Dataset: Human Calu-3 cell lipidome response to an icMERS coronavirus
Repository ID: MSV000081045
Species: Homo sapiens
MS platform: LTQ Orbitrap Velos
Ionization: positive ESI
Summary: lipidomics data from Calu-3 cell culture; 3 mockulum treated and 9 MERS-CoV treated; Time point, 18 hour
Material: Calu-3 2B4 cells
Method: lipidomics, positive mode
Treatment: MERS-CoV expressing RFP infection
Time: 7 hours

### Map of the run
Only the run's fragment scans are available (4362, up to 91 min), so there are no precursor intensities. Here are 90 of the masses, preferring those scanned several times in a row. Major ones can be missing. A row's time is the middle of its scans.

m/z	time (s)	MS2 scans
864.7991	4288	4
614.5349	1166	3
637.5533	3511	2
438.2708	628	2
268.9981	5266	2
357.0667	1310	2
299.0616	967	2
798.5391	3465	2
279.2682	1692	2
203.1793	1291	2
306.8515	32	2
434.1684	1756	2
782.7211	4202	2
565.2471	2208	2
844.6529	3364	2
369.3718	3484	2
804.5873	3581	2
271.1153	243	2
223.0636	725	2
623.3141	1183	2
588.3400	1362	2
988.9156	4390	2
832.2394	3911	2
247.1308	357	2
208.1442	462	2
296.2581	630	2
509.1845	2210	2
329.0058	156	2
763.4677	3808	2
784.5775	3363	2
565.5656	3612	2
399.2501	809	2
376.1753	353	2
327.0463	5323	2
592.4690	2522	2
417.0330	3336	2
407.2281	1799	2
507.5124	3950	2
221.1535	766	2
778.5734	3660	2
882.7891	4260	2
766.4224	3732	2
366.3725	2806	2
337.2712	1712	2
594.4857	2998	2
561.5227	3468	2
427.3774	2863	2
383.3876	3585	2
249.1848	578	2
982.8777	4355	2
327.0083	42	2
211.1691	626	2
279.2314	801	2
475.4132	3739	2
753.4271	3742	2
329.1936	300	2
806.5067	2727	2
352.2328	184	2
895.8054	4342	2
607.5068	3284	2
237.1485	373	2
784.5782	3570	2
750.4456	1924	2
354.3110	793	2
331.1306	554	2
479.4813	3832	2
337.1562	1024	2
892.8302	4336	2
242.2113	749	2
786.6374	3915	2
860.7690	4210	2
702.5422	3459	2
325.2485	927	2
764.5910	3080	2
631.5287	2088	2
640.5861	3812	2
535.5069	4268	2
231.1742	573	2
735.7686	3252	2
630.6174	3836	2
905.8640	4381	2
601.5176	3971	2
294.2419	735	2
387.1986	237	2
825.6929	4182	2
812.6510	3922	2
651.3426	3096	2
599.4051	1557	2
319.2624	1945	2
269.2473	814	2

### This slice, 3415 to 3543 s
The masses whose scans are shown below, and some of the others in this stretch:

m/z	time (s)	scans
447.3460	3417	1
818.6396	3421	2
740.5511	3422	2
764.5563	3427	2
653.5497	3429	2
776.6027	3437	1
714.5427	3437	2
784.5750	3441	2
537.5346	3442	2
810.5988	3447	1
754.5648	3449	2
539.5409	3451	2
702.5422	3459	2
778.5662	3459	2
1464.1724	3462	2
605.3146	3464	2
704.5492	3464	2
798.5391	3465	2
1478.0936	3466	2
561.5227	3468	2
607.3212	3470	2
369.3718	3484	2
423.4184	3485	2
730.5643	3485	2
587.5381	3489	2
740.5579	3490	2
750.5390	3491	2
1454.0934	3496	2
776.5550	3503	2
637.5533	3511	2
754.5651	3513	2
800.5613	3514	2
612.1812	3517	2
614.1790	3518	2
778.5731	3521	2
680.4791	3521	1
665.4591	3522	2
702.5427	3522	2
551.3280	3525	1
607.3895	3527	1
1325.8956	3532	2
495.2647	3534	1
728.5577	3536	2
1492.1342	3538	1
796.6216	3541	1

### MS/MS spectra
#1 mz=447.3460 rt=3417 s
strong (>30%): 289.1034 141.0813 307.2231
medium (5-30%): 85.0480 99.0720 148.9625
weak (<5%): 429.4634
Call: Tentative composition C28H47O4+. This scan alone may not settle the call. Some main peaks are unassigned, so the spectrum may be mixed.

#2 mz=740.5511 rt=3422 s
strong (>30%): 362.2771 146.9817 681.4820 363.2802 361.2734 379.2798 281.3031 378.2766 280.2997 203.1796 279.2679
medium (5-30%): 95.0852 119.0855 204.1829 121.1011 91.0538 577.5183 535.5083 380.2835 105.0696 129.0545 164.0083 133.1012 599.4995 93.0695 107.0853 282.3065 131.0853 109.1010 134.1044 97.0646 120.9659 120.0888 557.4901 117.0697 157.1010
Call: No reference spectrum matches. No confident formula. By mass alone: 157.1010 C12H13+, 133.1012 C10H13+, 131.0853 C10H11+, 129.0545 C6H9O3+, 121.1011 C9H13+, 119.0855 C9H11+, 117.0697 C9H9+, 109.1010 C8H13+, 107.0853 C8H11+, 105.0696 C8H9+, 97.0646 C6H9O+, 95.0852 C7H11+, 93.0695 C7H9+, 91.0538 C7H7+.

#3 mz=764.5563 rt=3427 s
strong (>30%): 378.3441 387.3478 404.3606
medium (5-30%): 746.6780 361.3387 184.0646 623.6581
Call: Tentative composition C44H79NO7P+. This scan alone may not settle the call.

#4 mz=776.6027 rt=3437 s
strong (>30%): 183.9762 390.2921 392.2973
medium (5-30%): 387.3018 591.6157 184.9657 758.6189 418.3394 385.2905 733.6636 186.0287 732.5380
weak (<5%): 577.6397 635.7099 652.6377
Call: Tentative composition C46H82NO8+. This scan alone may not settle the call. Some main peaks are unassigned, so the spectrum may be mixed.

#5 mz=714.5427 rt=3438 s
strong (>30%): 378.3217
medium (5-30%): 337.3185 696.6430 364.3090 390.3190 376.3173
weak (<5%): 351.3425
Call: Tentative composition C40H77NO7P+. This scan alone may not settle the call.

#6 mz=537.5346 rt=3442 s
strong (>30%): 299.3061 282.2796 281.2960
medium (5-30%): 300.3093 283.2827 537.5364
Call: Tentatively N-[2-(hexadecanoylamino)ethyl]hexadecanamide, CCCCCCCCCCCCCCCC(=O)NCCNC(=O)CCCCCCCCCCCCCCC or a related isomer (C34H68N2O2, [M+H]+). Class: Fatty Acyls.
Annotated peaks:
  281.2960 = C18H37N2+
  282.2796 = C18H36NO+
  299.3061 = C18H39N2O+
  537.5364 = precursor

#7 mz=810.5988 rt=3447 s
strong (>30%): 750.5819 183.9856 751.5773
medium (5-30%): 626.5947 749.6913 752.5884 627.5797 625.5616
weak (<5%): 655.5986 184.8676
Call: Tentative composition C46H85NO8P+. This scan alone may not settle the call. Some main peaks are unassigned, so the spectrum may be mixed.

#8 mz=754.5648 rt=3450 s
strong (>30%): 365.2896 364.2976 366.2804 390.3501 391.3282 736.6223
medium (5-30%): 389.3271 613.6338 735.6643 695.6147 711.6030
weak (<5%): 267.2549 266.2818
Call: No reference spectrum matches. Candidate ion formulas, none certain: C39H80NO12+, score 0.10.

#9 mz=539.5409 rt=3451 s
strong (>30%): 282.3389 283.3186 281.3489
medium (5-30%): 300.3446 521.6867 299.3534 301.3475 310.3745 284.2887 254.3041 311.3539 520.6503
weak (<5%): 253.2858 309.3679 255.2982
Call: Tentative composition C34H69N2O2+. The selected precursor is its M+2 isotope peak.

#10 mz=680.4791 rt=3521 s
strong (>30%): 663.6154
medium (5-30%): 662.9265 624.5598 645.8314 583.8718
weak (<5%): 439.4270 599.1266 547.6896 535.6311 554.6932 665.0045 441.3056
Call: Tentative composition C42H67NO4P+. This ion alone may not settle the call. Some main peaks are unassigned, so the spectrum may be mixed.

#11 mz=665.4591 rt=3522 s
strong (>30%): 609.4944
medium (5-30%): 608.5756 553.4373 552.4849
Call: Tentative composition C42H64O4P+. The selected precursor is its M+2 isotope peak.

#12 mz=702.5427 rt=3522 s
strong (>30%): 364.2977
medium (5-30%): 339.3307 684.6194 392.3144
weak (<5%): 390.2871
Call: Ion formula C39H77NO7P+; adduct and structure open. Class: Glycerophospholipids. This scan alone may not settle the call.
Annotated peaks:
  364.2977 = C19H43NO3P+
  392.3144 = C24H42NO3+

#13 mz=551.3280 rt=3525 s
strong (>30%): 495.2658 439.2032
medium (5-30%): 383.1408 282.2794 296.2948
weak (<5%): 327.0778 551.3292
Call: [M+H]+ of C34H47O4P; best candidate, uncertain: bis(2,4-ditert-butylphenyl) phenyl phosphate, CC(C)(C)c1ccc(OP(=O)(Oc2ccccc2)Oc2ccc(C(C)(C)C)cc2C(C)(C)C)c(C(C)(C)C)c1. Class: Organic phosphoric acids and derivatives.
Annotated peaks:
  383.1408 = C22H24O4P+ (loss of C12H24)
  439.2032 = C26H32O4P+ (loss of C8H16)
  495.2658 = C30H40O4P+ (loss of C4H8)
  551.3292 = precursor
Ranked candidates for C34H47O4P [M+H]+:
  bis(2,4-ditert-butylphenyl) phenyl phosphate, CC(C)(C)c1ccc(OP(=O)(Oc2ccccc2)Oc2ccc(C(C)(C)C)cc2C(C)(C)C)c(C(C)(C)C)c1: 55%
  not listed: 45%

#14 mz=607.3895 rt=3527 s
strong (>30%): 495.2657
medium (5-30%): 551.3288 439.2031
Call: C38H56O4P+; most likely C38H55O4P as [M+H]+. No structure assigned.
Annotated peaks:
  439.2031 = C26H32O4P+ (loss of C12H24)
  495.2657 = C30H40O4P+ (loss of C8H16)
  551.3288 = C34H48O4P+ (loss of C4H8)
Ranked candidates for C38H55O4P [M+H]+:
  CC(C)(C)c1ccc(OP(=O)(Oc2ccc(C(C)(C)C)cc2C(C)(C)C)Oc2ccc(C(C)(C)C)cc2C(C)(C)C)cc1 (in silico): 16%
  (2-tert-butylphenyl) bis(2,4-ditert-butylphenyl) phosphate, CC(C)(C)c1ccc(OP(=O)(Oc2ccccc2C(C)(C)C)Oc2ccc(C(C)(C)C)cc2C(C)(C)C)c(C(C)(C)C)c1: 4%
  not listed: 80%

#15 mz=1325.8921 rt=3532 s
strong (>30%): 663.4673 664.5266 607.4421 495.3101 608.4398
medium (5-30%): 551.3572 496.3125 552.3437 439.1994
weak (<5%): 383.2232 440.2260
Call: Tentative composition C84H127O8P2+. This ion alone may not settle the call. Some main peaks are unassigned, so the spectrum may be mixed.

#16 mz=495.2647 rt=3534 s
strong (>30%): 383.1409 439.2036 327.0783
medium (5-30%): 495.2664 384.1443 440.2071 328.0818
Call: [M+H]+ of C30H39O4P; best candidate, uncertain: tris(4-tert-butylphenyl) phosphate, CC(C)(C)c1ccc(OP(=O)(Oc2ccc(C(C)(C)C)cc2)Oc2ccc(C(C)(C)C)cc2)cc1. Class: Organic phosphoric acids and derivatives.
Annotated peaks:
  327.0783 = C18H16O4P+ (loss of C12H24)
  383.1409 = C22H24O4P+ (loss of C8H16)
  439.2036 = C26H32O4P+ (loss of C4H8)
  495.2664 = precursor
Ranked candidates for C30H39O4P [M+H]+:
  tris(4-tert-butylphenyl) phosphate, CC(C)(C)c1ccc(OP(=O)(Oc2ccc(C(C)(C)C)cc2)Oc2ccc(C(C)(C)C)cc2)cc1: 54%
  Tris(tert-butylphenyl) phosphate, CC(C)(C)c1ccccc1OP(=O)(Oc1ccccc1C(C)(C)C)Oc1ccccc1C(C)(C)C: 9%
  tris[4-(2-methylpropyl)phenyl] phosphate, CC(C)Cc1ccc(OP(=O)(Oc2ccc(CC(C)C)cc2)Oc2ccc(CC(C)C)cc2)cc1: 6%
  not listed: 31%

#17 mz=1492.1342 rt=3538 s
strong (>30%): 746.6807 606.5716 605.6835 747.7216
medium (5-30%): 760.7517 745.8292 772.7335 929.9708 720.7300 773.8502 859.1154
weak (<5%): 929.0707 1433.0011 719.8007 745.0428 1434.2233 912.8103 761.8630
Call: Tentative composition C82H161N2O16P2+. This ion alone may not settle the call. Some main peaks are unassigned, so the spectrum may be mixed.

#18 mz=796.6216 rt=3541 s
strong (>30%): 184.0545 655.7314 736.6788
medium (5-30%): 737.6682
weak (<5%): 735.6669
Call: Tentative composition C46H87NO7P+. This scan alone may not settle the call. Some main peaks are unassigned, so the spectrum may be mixed.

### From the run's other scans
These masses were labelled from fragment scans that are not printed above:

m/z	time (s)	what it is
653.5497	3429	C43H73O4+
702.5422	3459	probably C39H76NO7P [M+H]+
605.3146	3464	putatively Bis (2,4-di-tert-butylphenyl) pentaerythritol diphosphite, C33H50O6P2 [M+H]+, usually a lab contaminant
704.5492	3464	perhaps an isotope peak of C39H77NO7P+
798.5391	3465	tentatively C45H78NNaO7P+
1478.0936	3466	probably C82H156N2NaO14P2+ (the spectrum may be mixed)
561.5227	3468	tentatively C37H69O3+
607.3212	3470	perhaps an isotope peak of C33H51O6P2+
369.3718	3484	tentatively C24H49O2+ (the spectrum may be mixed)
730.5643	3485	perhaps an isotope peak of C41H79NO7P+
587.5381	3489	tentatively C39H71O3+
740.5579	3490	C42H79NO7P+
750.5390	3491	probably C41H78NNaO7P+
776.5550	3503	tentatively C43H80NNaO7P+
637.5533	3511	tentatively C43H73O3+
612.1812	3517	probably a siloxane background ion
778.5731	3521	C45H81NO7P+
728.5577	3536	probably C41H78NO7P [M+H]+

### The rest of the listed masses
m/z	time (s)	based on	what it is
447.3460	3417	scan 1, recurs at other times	tentatively C28H47O4+ (the spectrum may be mixed) (perhaps background, or a peak's tail)
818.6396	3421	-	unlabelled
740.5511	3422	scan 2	unlabelled
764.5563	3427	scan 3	tentatively C44H79NO7P+
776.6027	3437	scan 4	tentatively C46H82NO8+ (the spectrum may be mixed)
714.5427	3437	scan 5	tentatively C40H77NO7P+
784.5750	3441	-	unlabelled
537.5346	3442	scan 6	tentatively N-[2-(hexadecanoylamino)ethyl]hexadecanamide or an isomer, C34H68N2O2 [M+H]+, usually a lab contaminant
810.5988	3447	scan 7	tentatively C46H85NO8P+ (the spectrum may be mixed)
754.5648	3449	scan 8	unlabelled
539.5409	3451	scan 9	perhaps an isotope peak of C34H69N2O2+
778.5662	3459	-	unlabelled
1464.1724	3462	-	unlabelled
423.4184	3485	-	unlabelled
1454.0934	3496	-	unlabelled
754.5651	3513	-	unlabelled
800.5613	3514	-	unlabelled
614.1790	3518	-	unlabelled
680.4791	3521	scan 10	tentatively C42H67NO4P+ (the spectrum may be mixed)
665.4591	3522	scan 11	perhaps an isotope peak of C42H64O4P+
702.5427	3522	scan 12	probably C39H77NO7P+
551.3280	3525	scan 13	tentatively bis(2,4-ditert-butylphenyl) phenyl phosphate, C34H47O4P [M+H]+, usually a lab contaminant
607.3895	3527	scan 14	probably C38H55O4P [M+H]+
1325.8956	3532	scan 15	tentatively C84H127O8P2+ (the spectrum may be mixed)
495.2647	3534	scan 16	tentatively tris(4-tert-butylphenyl) phosphate, C30H39O4P [M+H]+, usually a lab contaminant
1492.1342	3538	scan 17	tentatively C82H161N2O16P2+ (the spectrum may be mixed)
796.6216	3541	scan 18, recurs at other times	tentatively C46H87NO7P+ (the spectrum may be mixed) (perhaps background, or a peak's tail)